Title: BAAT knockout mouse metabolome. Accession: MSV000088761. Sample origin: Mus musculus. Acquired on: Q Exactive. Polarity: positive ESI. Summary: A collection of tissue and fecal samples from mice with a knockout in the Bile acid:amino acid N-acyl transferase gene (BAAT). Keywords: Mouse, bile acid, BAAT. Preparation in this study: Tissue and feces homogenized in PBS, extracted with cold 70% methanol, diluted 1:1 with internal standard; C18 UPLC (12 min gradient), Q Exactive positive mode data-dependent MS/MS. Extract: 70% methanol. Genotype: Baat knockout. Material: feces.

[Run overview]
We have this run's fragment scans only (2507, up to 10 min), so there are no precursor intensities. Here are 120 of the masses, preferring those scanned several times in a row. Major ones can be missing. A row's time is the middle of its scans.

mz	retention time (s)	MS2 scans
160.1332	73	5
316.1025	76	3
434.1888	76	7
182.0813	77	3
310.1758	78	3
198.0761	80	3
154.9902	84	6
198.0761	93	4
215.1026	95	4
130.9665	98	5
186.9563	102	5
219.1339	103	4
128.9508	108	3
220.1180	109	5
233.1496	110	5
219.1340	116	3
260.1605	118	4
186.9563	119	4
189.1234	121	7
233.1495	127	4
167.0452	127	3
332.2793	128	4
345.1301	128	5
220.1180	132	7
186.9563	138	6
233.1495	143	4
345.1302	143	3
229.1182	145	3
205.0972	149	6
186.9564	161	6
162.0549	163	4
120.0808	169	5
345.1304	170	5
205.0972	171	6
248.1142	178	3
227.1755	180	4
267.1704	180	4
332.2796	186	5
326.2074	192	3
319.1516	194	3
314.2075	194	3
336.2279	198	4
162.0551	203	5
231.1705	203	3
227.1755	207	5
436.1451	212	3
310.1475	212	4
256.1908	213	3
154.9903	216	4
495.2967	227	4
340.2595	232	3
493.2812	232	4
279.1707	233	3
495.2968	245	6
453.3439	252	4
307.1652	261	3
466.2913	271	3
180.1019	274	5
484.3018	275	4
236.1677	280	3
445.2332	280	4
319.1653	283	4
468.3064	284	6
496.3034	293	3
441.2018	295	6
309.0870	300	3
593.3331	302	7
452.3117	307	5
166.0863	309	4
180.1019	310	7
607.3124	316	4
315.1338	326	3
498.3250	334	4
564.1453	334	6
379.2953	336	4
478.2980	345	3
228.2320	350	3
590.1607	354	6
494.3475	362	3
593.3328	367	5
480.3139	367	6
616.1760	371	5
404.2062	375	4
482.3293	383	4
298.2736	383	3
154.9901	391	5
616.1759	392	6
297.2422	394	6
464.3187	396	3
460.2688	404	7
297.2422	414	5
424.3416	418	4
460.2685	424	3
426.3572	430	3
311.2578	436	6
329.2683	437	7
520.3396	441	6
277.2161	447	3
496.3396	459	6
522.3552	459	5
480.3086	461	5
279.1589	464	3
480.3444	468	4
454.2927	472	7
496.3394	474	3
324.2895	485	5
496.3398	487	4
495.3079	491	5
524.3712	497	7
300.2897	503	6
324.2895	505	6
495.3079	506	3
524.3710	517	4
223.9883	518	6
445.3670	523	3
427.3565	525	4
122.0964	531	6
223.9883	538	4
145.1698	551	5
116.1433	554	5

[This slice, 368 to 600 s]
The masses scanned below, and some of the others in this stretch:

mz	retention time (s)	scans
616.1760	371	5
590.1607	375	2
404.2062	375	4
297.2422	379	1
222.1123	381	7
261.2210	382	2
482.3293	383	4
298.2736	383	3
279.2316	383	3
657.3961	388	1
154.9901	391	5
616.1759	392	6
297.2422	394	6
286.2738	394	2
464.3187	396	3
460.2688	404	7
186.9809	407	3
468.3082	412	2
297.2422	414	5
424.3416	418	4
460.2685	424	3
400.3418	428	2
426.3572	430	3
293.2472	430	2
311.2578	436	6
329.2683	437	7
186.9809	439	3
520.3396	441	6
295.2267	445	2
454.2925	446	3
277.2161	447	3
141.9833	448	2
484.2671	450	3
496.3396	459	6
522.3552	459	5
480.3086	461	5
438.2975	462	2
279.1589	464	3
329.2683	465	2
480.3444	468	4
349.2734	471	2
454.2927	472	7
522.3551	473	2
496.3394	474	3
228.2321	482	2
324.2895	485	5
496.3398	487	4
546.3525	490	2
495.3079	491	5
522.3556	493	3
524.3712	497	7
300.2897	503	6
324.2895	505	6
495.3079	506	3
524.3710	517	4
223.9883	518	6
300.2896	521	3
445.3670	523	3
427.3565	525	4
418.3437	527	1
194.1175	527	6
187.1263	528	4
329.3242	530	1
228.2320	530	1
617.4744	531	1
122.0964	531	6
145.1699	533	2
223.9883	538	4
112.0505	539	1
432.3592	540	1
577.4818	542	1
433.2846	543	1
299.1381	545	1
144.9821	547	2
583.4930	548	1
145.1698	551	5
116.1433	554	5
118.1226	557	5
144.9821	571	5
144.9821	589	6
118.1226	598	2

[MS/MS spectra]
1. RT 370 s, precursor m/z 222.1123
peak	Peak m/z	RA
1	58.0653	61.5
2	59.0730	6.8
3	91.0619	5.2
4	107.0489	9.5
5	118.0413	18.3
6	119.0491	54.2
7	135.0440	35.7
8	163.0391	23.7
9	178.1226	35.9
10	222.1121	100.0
The ion is C12H16NO3+. (p = 1.00).
Fragment ions: m/z 58.0653 C3H8N+ | m/z 107.0489 C7H7O+ | m/z 118.0413 C8H6O+• | m/z 119.0491 C8H7O+ | m/z 135.0440 C8H7O2+ loss of C4H9NO | m/z 163.0391 C9H7O3+ loss of C3H9N | m/z 178.1226 C11H16NO+ loss of CO2 | m/z 222.1121 C12H16NO3+ (precursor)

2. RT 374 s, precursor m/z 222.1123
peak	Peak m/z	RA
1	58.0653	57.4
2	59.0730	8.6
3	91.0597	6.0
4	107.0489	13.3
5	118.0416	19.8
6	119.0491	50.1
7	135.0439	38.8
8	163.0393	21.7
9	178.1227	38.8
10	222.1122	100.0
The ion is C12H16NO3+. (p = 1.00).
Fragment ions: m/z 58.0653 C3H8N+ | m/z 107.0489 C7H7O+ | m/z 118.0416 C8H6O+• | m/z 119.0491 C8H7O+ | m/z 135.0439 C8H7O2+ loss of C4H9NO | m/z 163.0393 C9H7O3+ loss of C3H9N | m/z 178.1227 C11H16NO+ loss of CO2 | m/z 222.1122 C12H16NO3+ (precursor)

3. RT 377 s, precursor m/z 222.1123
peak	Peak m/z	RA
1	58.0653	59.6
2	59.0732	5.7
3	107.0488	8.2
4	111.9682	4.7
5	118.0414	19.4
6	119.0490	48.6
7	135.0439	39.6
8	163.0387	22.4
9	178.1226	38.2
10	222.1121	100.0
The ion is C12H16NO3+. (p = 1.00).
Fragment ions: m/z 58.0653 C3H8N+ | m/z 107.0488 C7H7O+ | m/z 118.0414 C8H6O+• | m/z 119.0490 C8H7O+ | m/z 135.0439 C8H7O2+ loss of C4H9NO | m/z 163.0387 C9H7O3+ loss of C3H9N | m/z 178.1226 C11H16NO+ loss of CO2 | m/z 222.1121 C12H16NO3+ (precursor)

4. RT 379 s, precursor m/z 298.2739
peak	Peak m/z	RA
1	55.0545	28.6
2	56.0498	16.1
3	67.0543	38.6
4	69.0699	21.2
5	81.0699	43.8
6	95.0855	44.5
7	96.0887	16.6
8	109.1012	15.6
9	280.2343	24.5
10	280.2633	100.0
The ion is C18H36NO2+. (p = 0.97).
Fragment ions: m/z 55.0545 C4H7+ | m/z 56.0498 C3H6N+ | m/z 67.0543 C5H7+ | m/z 69.0699 C5H9+ | m/z 81.0699 C6H9+ | m/z 95.0855 C7H11+ | m/z 109.1012 C8H13+ | m/z 280.2633 C18H34NO+ loss of H2O

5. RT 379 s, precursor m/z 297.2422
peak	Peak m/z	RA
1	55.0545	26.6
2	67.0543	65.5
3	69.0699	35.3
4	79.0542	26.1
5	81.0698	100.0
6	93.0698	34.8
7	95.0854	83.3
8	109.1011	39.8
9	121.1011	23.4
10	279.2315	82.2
The ion is C18H33O3+. (p = 1.00).
Fragment ions: m/z 55.0545 C4H7+ | m/z 67.0543 C5H7+ | m/z 69.0699 C5H9+ | m/z 79.0542 C6H7+ | m/z 81.0698 C6H9+ | m/z 93.0698 C7H9+ | m/z 95.0854 C7H11+ | m/z 109.1011 C8H13+ | m/z 121.1011 C9H13+ | m/z 279.2315 C18H31O2+ loss of H2O

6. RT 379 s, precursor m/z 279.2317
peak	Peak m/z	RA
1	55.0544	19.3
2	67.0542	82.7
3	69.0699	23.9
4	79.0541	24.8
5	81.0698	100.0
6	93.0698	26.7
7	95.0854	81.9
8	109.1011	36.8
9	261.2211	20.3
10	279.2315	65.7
The ion is C18H31O2+. (p = 1.00). Likely class: Fatty Acyls.
Fragment ions: m/z 55.0544 C4H7+ | m/z 67.0542 C5H7+ | m/z 69.0699 C5H9+ | m/z 79.0541 C6H7+ | m/z 81.0698 C6H9+ | m/z 93.0698 C7H9+ | m/z 95.0854 C7H11+ | m/z 109.1011 C8H13+ | m/z 261.2211 C18H29O+ loss of H2O | m/z 279.2315 C18H31O2+ (precursor)

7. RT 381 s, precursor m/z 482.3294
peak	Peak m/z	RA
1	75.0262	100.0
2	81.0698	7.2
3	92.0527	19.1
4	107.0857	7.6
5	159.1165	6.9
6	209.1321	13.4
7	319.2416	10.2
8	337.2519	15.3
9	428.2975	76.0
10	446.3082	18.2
Ion C27H48NO4S+, likely [M+H]+ of C27H47NO4S; structure open. (p = 0.98). Likely class: Steroids and steroid derivatives.
Candidates for C27H47NO4S [M+H]+, with the chance of each: CSCCNC(=O)CCC(C)C1CCC2C3C(O)CC4CC(O)CCC4(C)C3CC(O)C12C, p=0.45 | CSCCNC(=O)CCC(C)C1CCC2C3C(O)C(O)C4CC(O)CCC4(C)C3CCC12C, p=0.14 | CSCCNC(=O)CCC(C)C1C(O)CC2C3C(O)CC4CC(O)CCC4(C)C3CCC21C (in silico), p=0.03 | not listed, p=0.38
Fragment ions: m/z 75.0262 C3H7S+ | m/z 81.0698 C6H9+ | m/z 92.0527 C3H10NS+ | m/z 107.0857 C8H11+ | m/z 159.1165 C12H15+ | m/z 209.1321 C16H17+ | m/z 319.2416 C24H31+ | m/z 337.2519 C24H33O+ | m/z 428.2975 C27H42NOS+ loss of 3 H2O | m/z 446.3082 C27H44NO2S+ loss of 2 H2O

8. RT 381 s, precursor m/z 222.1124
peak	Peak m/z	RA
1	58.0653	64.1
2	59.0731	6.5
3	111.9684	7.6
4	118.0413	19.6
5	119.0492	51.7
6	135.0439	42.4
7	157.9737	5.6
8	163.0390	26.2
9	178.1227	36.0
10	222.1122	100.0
The ion is C12H16NO3+. (p = 1.00).
Fragment ions: m/z 58.0653 C3H8N+ | m/z 118.0413 C8H6O+• | m/z 119.0492 C8H7O+ | m/z 135.0439 C8H7O2+ loss of C4H9NO | m/z 163.0390 C9H7O3+ loss of C3H9N | m/z 178.1227 C11H16NO+ loss of CO2 | m/z 222.1122 C12H16NO3+ (precursor)

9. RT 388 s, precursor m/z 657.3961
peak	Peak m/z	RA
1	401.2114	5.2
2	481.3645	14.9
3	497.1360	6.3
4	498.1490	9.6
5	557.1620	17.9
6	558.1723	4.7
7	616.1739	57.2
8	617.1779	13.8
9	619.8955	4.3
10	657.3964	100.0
The ion is C36H58NaO9+. This ion alone may not settle the call.

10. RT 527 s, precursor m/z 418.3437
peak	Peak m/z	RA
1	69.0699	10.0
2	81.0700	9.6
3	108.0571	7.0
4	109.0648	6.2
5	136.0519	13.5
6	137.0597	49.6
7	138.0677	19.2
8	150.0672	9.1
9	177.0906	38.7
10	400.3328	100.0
Neutral losses: H2O to 400.3328. Candidate ion formulas, none certain: C25H44N3O2+ 0.65. If right, neutral C25H43N3O2, [M+H]+. Assuming C25H44N3O2+: peaks explained: 400.3328 C25H42N3O+, 177.0906 C11H13O2+, 137.0597 C8H9O2+, 109.0648 C7H9O+, 81.0700 C6H9+, 69.0699 C5H9+. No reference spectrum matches.

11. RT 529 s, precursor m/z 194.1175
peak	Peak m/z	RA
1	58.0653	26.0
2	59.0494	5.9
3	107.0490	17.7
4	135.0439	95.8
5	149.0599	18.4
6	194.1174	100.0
Tentatively (4-carboxyphenyl)methyl-trimethylazanium, C[N+](C)(C)Cc1ccc(C(=O)O)cc1 (C11H16NO2, [M]+). (p = 0.56).
Candidates for C11H16NO2 [M]+, with the chance of each: (4-carboxyphenyl)methyl-trimethylazanium, C[N+](C)(C)Cc1ccc(C(=O)O)cc1, p=0.56 | (3-carboxyphenyl)methyl-trimethylazanium, C[N+](C)(C)Cc1cccc(C(=O)O)c1, p=0.06 | not listed, p=0.38
Fragment ions: m/z 58.0653 C3H8N+ | m/z 59.0494 C3H7O+ | m/z 107.0490 C7H7O+ loss of C4H9NO | m/z 135.0439 C8H7O2+ loss of C3H9N | m/z 149.0599 C9H9O2+ loss of C2H7N | m/z 194.1174 C11H16NO2+ (precursor)

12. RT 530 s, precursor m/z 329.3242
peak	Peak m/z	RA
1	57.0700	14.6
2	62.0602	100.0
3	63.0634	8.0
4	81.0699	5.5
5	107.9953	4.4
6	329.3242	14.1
Tentatively NAE 18:0, CCCCCCCCCCCCCCCCCC(=O)NCCO or a related isomer (C20H41NO2, [M+H]+). What was isolated is the M+1 isotope of that ion. (p = 0.69)

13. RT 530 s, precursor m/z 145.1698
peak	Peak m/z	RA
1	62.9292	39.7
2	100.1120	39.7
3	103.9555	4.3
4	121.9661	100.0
Ion C8H21N2+, likely [M+H]+ of C8H20N2; structure open. Some main peaks are unassigned, so the spectrum may be mixed.

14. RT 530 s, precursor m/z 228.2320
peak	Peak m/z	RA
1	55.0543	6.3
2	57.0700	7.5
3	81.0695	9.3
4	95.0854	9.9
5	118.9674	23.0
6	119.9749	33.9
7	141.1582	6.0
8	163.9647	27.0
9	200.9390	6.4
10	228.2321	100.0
Ion formula probably C14H30NO+. A better scan would help confirm this.

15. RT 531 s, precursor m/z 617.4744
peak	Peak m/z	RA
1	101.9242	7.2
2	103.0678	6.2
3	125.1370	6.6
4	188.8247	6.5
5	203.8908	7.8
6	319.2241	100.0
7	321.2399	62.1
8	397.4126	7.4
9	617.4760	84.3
Ion formula probably C36H66NaO6+.
Fragment ions: m/z 319.2241 C18H32NaO3+ | m/z 321.2399 C18H34NaO3+ | m/z 617.4760 C36H66NaO6+ (precursor)

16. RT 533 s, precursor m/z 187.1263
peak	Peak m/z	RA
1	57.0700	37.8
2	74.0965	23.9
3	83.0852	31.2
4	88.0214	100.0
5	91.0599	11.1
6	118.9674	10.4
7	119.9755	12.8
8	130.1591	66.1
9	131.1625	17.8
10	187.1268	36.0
Tentatively 3-cyclohexyl-1,1-dimethylthiourea, CN(C)C(=S)NC1CCCCC1 (C9H18N2S, [M+H]+). A better scan would help confirm this. (p = 0.69).
Candidates for C9H18N2S [M+H]+, with the chance of each: 3-cyclohexyl-1,1-dimethylthiourea, CN(C)C(=S)NC1CCCCC1, p=0.69 | not listed, p=0.31
Fragment ions: m/z 57.0700 C4H9+ | m/z 74.0965 C4H12N+ | m/z 83.0852 C6H11+ | m/z 88.0214 C3H6NS+ loss of C6H13N | m/z 187.1268 C9H19N2S+ (precursor)

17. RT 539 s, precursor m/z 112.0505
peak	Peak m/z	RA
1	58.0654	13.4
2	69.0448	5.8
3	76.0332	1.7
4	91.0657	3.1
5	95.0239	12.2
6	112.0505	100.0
The ion is C4H6N3O+.

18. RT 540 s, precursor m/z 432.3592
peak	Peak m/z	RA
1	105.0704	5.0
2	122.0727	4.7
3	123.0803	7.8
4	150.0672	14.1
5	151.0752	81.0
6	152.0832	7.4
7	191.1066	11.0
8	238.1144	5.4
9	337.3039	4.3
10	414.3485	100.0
Neutral losses: H2O to 414.3485. Candidate ion formulas, none certain: C26H46N3O2+ 0.73. If right, neutral C26H45N3O2, [M+H]+. Assuming C26H46N3O2+: assigned ions: 414.3485 C26H44N3O+, 191.1066 C12H15O2+, 151.0752 C9H11O2+, 123.0803 C8H11O+, 105.0704 C8H9+. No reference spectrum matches.

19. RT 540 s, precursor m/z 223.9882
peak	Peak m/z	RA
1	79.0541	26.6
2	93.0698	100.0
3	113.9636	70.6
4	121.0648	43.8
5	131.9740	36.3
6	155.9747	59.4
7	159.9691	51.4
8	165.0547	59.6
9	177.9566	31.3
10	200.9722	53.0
Reads as inorganic or metal-containing ion. (p = 0.80)

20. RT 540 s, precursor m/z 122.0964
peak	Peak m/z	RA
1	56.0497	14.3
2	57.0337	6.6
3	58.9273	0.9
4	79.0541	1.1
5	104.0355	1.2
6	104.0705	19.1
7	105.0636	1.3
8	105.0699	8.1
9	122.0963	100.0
The ion is C8H12N+.

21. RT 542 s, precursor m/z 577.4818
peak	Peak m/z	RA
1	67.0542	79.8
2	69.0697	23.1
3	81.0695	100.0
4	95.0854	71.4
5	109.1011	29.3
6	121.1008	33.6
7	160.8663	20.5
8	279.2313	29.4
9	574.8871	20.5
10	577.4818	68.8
The ion is C36H65O5+. A better scan would help confirm this. (p = 0.90).
Fragment ions: m/z 67.0542 C5H7+ | m/z 69.0697 C5H9+ | m/z 81.0695 C6H9+ | m/z 95.0854 C7H11+ | m/z 109.1011 C8H13+ | m/z 121.1008 C9H13+ | m/z 279.2313 C18H31O2+ | m/z 577.4818 C36H65O5+ (precursor)

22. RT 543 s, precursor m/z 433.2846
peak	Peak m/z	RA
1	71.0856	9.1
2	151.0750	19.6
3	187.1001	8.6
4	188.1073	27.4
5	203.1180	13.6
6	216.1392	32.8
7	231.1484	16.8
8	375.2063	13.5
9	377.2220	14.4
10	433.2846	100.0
The ion is C28H37N2O2+. (p = 0.97). Likely class: Quinolines and derivatives.
Fragment ions: m/z 71.0856 C5H11+ | m/z 151.0750 C9H11O2+ | m/z 187.1001 C12H13NO+• | m/z 188.1073 C12H14NO+ | m/z 203.1180 C12H15N2O+ | m/z 231.1484 C14H19N2O+ | m/z 375.2063 C24H27N2O2+ loss of C4H10 | m/z 377.2220 C24H29N2O2+ loss of C4H8 | m/z 433.2846 C28H37N2O2+ (precursor)

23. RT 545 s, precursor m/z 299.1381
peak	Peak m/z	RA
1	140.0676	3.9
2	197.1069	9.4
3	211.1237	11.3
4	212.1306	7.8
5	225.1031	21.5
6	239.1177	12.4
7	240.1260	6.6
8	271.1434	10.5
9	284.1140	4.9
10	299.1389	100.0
Ion C17H19N2O3+, likely [M+H]+ of C17H18N2O3; structure open. (p = 0.72).
Fragment ions: m/z 197.1069 C13H13N2+ | m/z 211.1237 C14H15N2+ loss of C3H4O3 | m/z 212.1306 C14H16N2+• | m/z 225.1031 C14H13N2O+ loss of C3H6O2 | m/z 239.1177 C15H15N2O+ loss of C2H4O2 | m/z 240.1260 C15H16N2O+• | m/z 271.1434 C16H19N2O2+ loss of CO | m/z 299.1389 C17H19N2O3+ (precursor)

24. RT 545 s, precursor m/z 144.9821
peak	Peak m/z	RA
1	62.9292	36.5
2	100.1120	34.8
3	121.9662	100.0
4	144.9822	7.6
Reads as inorganic or metal-containing ion. (p = 0.80)

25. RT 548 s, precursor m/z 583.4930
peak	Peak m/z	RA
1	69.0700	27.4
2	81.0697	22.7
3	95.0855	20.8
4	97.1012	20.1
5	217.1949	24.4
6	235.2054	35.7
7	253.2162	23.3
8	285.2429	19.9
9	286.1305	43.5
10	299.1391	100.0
By mass alone: 97.1012 C7H13+, 95.0855 C7H11+, 81.0697 C6H9+, 69.0700 C5H9+. No confident formula. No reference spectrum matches.

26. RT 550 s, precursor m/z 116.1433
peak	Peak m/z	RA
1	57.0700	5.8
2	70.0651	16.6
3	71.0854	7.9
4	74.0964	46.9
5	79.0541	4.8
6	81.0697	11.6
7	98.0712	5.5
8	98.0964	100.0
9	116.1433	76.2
The ion is C7H18N+. A better scan would help confirm this.

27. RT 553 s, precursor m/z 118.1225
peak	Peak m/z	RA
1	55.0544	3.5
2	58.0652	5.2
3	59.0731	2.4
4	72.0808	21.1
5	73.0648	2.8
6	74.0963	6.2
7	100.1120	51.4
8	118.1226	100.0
Likely N,N-Diethylethanolamine, CCN(CC)CCO (C6H15NO, [M+H]+). (p = 0.89). Likely class: Organonitrogen compounds.
Candidates for C6H15NO [M+H]+, with the chance of each: N,N-Diethylethanolamine, CCN(CC)CCO, p=0.89 | not listed, p=0.11
Fragment ions: m/z 55.0544 C4H7+ | m/z 58.0652 C3H8N+ loss of C3H8O | m/z 72.0808 C4H10N+ loss of C2H6O | m/z 73.0648 C4H9O+ loss of C2H7N | m/z 74.0963 C4H12N+ loss of C2H4O | m/z 100.1120 C6H14N+ loss of H2O | m/z 118.1226 C6H16NO+ (precursor)

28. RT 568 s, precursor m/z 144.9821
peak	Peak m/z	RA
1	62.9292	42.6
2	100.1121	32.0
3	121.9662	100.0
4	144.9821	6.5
Reads as inorganic or metal-containing ion. (p = 0.80)

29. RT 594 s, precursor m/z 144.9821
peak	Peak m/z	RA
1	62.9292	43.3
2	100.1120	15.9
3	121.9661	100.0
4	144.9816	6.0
Reads as inorganic or metal-containing ion. (p = 0.80)

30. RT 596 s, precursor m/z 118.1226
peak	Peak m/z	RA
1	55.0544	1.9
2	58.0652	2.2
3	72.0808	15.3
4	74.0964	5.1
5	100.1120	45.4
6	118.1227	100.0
Likely N,N-Diethylethanolamine, CCN(CC)CCO (C6H15NO, [M+H]+). (p = 0.89). Likely class: Organonitrogen compounds.
Candidates for C6H15NO [M+H]+, with the chance of each: N,N-Diethylethanolamine, CCN(CC)CCO, p=0.89 | not listed, p=0.11
Fragment ions: m/z 55.0544 C4H7+ | m/z 58.0652 C3H8N+ loss of C3H8O | m/z 72.0808 C4H10N+ loss of C2H6O | m/z 74.0964 C4H12N+ loss of C2H4O | m/z 100.1120 C6H14N+ loss of H2O | m/z 118.1227 C6H16NO+ (precursor)

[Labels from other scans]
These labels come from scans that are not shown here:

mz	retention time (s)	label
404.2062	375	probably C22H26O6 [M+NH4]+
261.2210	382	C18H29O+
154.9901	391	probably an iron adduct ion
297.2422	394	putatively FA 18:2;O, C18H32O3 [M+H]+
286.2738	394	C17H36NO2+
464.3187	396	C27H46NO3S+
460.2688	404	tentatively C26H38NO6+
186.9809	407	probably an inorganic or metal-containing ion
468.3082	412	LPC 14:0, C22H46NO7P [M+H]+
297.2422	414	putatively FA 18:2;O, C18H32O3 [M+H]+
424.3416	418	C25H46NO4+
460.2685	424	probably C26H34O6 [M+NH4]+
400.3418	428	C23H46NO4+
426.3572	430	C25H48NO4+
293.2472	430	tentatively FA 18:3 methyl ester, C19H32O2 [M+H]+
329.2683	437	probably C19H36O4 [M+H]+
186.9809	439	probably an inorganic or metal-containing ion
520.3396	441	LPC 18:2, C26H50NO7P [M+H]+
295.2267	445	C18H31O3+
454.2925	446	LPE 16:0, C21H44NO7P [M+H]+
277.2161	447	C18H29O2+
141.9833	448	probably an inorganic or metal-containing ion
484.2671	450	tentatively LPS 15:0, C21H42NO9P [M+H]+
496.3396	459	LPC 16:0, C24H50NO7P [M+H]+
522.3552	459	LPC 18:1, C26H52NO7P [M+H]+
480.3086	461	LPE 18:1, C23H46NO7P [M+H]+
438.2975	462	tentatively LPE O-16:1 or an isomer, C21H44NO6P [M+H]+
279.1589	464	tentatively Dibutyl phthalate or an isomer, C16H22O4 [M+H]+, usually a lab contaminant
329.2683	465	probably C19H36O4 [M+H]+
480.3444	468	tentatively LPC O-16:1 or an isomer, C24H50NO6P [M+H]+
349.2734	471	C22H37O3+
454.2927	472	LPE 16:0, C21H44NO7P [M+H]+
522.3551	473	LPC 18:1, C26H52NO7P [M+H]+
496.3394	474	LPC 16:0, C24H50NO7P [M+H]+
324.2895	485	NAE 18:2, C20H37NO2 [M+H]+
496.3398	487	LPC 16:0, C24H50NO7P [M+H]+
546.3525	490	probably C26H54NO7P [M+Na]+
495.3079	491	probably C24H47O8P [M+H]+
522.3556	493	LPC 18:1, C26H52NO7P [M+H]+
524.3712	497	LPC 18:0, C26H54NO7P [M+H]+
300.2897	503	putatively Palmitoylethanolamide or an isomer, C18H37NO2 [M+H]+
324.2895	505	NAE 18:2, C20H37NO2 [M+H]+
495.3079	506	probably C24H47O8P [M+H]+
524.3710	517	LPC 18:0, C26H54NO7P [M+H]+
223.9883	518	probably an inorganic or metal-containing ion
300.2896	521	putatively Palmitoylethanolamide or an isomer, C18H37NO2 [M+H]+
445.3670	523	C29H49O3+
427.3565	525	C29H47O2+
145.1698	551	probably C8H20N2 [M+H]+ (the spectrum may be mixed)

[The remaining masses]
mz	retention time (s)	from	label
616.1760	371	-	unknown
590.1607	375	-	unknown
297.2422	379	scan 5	C18H33O3+
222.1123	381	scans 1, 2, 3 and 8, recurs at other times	C12H16NO3+ (perhaps background, or a peak's tail)
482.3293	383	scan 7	probably C27H47NO4S [M+H]+
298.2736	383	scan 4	C18H36NO2+
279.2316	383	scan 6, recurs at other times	C18H31O2+ (perhaps background, or a peak's tail)
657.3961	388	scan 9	probably C36H58NaO9+
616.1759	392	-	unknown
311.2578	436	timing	probably [M+H-H2O]+ of the molecule that gives 329.2683 (C19H36O4)
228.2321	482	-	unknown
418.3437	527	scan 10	unknown
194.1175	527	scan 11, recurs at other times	tentatively (4-carboxyphenyl)methyl-trimethylazanium, C11H16NO2 [M]+, usually a lab contaminant (perhaps background, or a peak's tail)
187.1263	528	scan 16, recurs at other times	tentatively 3-cyclohexyl-1,1-dimethylthiourea, C9H18N2S [M+H]+ (perhaps background, or a peak's tail)
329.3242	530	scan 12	perhaps an isotope peak of C20H42NO2+
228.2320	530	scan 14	tentatively C14H30NO+
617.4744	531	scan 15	tentatively C36H66NaO6+
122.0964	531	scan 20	probably C8H12N+
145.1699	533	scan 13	probably C8H20N2 [M+H]+ (the spectrum may be mixed)
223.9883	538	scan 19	probably an inorganic or metal-containing ion
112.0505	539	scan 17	probably C4H6N3O+
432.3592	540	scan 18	unknown
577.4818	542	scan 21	probably C36H65O5+
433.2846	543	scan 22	C28H37N2O2+
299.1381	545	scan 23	probably C17H18N2O3 [M+H]+
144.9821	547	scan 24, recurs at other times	probably an inorganic or metal-containing ion (perhaps background, or a peak's tail)
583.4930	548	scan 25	unknown
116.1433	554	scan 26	probably C7H18N+
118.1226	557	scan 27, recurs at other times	likely N,N-Diethylethanolamine, C6H15NO [M+H]+, usually a lab contaminant (perhaps background, or a peak's tail)
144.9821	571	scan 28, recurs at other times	probably an inorganic or metal-containing ion (perhaps background, or a peak's tail)
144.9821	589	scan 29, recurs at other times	probably an inorganic or metal-containing ion (perhaps background, or a peak's tail)
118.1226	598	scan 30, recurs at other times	likely N,N-Diethylethanolamine, C6H15NO [M+H]+, usually a lab contaminant (perhaps background, or a peak's tail)

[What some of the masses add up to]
- At 437 s, 2 masses probably come from one molecule, C19H36O4: 329.2683 [M+H]+ and 311.2578 [M+H-H2O]+.